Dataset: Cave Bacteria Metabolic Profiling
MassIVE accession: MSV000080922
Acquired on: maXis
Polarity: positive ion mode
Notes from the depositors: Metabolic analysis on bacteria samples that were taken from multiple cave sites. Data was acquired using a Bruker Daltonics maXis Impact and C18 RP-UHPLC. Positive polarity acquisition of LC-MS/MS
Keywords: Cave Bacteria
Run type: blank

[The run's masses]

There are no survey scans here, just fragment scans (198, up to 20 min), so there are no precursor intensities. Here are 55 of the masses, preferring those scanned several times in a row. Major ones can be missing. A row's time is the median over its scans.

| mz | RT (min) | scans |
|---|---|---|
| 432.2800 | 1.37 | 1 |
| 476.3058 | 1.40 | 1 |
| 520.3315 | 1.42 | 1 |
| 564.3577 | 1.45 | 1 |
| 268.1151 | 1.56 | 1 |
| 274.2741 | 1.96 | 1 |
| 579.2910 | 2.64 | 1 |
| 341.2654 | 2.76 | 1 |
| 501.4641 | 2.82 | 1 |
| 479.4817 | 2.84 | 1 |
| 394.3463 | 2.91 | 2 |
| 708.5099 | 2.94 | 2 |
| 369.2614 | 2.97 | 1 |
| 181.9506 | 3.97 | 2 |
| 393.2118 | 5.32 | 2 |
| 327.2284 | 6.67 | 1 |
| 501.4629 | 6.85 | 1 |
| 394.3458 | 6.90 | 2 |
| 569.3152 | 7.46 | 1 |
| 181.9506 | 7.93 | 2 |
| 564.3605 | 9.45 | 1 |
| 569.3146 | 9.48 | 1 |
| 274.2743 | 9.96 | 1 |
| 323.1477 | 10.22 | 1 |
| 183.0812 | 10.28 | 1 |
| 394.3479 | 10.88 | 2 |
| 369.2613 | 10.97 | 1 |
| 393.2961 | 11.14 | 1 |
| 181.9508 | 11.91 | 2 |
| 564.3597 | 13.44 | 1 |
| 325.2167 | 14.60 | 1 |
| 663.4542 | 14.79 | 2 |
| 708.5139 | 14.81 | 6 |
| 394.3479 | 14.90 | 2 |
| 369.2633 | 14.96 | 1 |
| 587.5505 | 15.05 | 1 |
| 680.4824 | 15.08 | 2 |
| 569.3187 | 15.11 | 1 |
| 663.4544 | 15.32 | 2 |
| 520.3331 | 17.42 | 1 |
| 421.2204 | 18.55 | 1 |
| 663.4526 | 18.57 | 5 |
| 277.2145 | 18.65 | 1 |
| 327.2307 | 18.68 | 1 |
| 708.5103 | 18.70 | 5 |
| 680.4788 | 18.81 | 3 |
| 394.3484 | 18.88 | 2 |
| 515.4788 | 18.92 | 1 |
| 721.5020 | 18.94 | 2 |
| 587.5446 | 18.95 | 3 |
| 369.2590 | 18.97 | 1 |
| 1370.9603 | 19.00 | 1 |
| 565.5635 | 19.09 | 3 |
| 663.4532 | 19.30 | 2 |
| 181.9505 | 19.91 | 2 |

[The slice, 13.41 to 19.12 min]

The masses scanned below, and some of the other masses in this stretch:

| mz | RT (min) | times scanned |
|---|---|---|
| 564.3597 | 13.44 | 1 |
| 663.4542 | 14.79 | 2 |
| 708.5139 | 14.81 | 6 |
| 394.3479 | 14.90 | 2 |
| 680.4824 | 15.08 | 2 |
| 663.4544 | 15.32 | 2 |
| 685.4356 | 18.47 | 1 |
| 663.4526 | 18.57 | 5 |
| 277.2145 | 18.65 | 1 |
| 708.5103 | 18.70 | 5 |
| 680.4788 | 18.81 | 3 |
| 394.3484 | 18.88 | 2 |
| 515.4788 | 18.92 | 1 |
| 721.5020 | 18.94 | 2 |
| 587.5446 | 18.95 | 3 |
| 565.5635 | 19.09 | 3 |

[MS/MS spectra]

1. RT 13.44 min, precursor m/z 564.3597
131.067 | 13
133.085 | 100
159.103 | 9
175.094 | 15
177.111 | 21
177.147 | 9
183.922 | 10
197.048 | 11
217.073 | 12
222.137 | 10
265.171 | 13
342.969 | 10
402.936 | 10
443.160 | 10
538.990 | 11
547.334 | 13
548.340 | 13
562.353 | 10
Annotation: [M+NH4]+ of C24H50O13, probably dodecaethylene glycol, OCCOCCOCCOCCOCCOCCOCCOCCOCCOCCOCCOCCO. Estimated probability 0.82. Class: Organooxygen compounds.
Peaks: 547.334: C24H51O13+ loss of NH3 | 177.147: C9H21O3+ | 177.111: C8H17O4+ | 159.103: C8H15O3+ | 133.085: C6H13O3+
Possible structures for C24H50O13 [M+NH4]+ (probability): dodecaethylene glycol, OCCOCCOCCOCCOCCOCCOCCOCCOCCOCCOCCOCCO, p=82% | something else, p=18%

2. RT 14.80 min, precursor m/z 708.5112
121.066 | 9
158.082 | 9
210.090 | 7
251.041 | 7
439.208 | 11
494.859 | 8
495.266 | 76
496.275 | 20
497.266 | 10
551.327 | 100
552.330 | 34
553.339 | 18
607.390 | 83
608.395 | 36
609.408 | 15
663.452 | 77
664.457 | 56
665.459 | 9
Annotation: Precursor loses C2H7N to 663.452.

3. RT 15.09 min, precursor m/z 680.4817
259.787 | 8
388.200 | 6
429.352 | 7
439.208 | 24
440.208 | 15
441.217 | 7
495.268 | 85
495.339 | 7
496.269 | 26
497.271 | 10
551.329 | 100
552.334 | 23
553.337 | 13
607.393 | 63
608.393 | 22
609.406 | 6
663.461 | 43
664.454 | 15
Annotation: Best ion formula, uncertain: C42H67NO4P+. Estimated probability 0.86.
Peaks: 664.454: C41H63NO4P+ loss of CH4 | 663.461: C42H64O4P+ loss of NH3 | 609.406: C38H58O4P+ loss of C4H9N | 608.393: C37H55NO4P+ loss of C5H12 | 607.393: C38H56O4P+ loss of C4H11N | 551.329: C34H48O4P+ loss of C8H19N | 495.268: C30H40O4P+ loss of C12H27N | 441.217: C26H34O4P+ | 439.208: C26H32O4P+ | 388.200: C22H31NO3P+

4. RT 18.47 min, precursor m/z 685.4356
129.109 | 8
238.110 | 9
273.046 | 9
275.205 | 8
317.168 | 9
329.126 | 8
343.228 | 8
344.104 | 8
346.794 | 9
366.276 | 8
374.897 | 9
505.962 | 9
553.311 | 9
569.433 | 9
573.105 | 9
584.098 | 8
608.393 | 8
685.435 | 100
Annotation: Best ion formula, uncertain: C42H63NaO4P+. Another ion of the same compound would help confirm this.

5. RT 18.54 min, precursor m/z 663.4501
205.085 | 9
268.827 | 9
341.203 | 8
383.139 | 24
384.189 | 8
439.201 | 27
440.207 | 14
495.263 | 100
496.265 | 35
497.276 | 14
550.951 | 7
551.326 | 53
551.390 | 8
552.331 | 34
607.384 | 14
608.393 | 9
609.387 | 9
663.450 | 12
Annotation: [M+H]+ of C42H63O4P; probably Tris(2,4-di-tert-butylphenyl)phosphate, CC(C)(C)c1ccc(OP(=O)(Oc2ccc(C(C)(C)C)cc2C(C)(C)C)Oc2ccc(C(C)(C)C)cc2C(C)(C)C)c(C(C)(C)C)c1 or a near isomer. Estimated probability 0.71. Class: Organic phosphoric acids and derivatives.
Peaks: 663.450: C42H64O4P+ (precursor) | 551.326: C34H48O4P+ loss of C8H16 | 497.276: C30H42O4P+ loss of C12H22 | 495.263: C30H40O4P+ loss of C12H24 | 439.201: C26H32O4P+ | 383.139: C22H24O4P+
Possible structures for C42H63O4P [M+H]+ (probability): Tris(2,4-di-tert-butylphenyl)phosphate, CC(C)(C)c1ccc(OP(=O)(Oc2ccc(C(C)(C)C)cc2C(C)(C)C)Oc2ccc(C(C)(C)C)cc2C(C)(C)C)c(C(C)(C)C)c1, p=45% | something else, p=55%

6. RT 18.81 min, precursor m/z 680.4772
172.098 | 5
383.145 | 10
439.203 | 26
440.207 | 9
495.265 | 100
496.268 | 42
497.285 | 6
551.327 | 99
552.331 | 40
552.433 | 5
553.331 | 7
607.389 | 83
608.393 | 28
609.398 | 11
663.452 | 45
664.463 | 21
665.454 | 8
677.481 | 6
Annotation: Best ion formula, uncertain: C42H67NO4P+. Estimated probability 0.63.
Peaks: 663.452: C42H64O4P+ loss of NH3 | 607.389: C38H56O4P+ loss of C4H11N | 551.327: C34H48O4P+ loss of C8H19N | 497.285: C30H42O4P+ loss of C12H25N | 495.265: C30H40O4P+ loss of C12H27N | 439.203: C26H32O4P+ | 383.145: C22H24O4P+

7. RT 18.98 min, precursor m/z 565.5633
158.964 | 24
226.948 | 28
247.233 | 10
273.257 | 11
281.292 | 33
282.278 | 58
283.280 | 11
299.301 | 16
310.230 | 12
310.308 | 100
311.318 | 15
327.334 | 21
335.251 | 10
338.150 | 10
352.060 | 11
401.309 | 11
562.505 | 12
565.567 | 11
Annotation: Best ion formula, uncertain: C36H73N2O2+. Estimated probability 0.58.
Peaks: 565.567: C36H73N2O2+ (precursor) | 327.334: C20H43N2O+ | 310.308: C20H40NO+ | 282.278: C18H36NO+ | 281.292: C18H37N2+ | 273.257: C20H33+
Possible structures for C36H72N2O2 [M+H]+ (probability): N-[2-(hexadecanoylamino)ethyl]octadecanamide, CCCCCCCCCCCCCCCCCC(=O)NCCNC(=O)CCCCCCCCCCCCCCC, p=31% | N-[4-(hexadecanoylamino)butyl]hexadecanamide, CCCCCCCCCCCCCCCC(=O)NCCCCNC(=O)CCCCCCCCCCCCCCC, p=4% | something else, p=65%

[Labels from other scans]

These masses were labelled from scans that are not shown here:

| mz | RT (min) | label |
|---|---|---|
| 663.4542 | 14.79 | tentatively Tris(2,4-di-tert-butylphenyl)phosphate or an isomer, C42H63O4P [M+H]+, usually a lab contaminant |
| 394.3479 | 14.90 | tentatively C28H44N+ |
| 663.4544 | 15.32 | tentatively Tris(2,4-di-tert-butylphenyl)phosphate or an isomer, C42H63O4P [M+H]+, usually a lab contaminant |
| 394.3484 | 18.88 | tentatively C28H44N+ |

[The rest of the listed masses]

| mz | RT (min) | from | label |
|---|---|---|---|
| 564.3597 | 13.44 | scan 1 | likely dodecaethylene glycol, C24H50O13 [M+NH4]+, usually a lab contaminant |
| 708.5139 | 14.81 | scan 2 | unknown |
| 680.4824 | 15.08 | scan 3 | tentatively C42H67NO4P+ |
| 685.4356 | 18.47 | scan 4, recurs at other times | tentatively C42H63NaO4P+ (perhaps background, or a peak's tail) |
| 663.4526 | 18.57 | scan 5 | likely Tris(2,4-di-tert-butylphenyl)phosphate or an isomer, C42H63O4P [M+H]+, usually a lab contaminant |
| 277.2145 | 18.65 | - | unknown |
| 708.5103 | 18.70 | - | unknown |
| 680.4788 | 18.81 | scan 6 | tentatively C42H67NO4P+ |
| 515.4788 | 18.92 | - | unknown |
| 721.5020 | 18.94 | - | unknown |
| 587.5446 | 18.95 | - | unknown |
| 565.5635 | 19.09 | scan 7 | tentatively C36H73N2O2+ |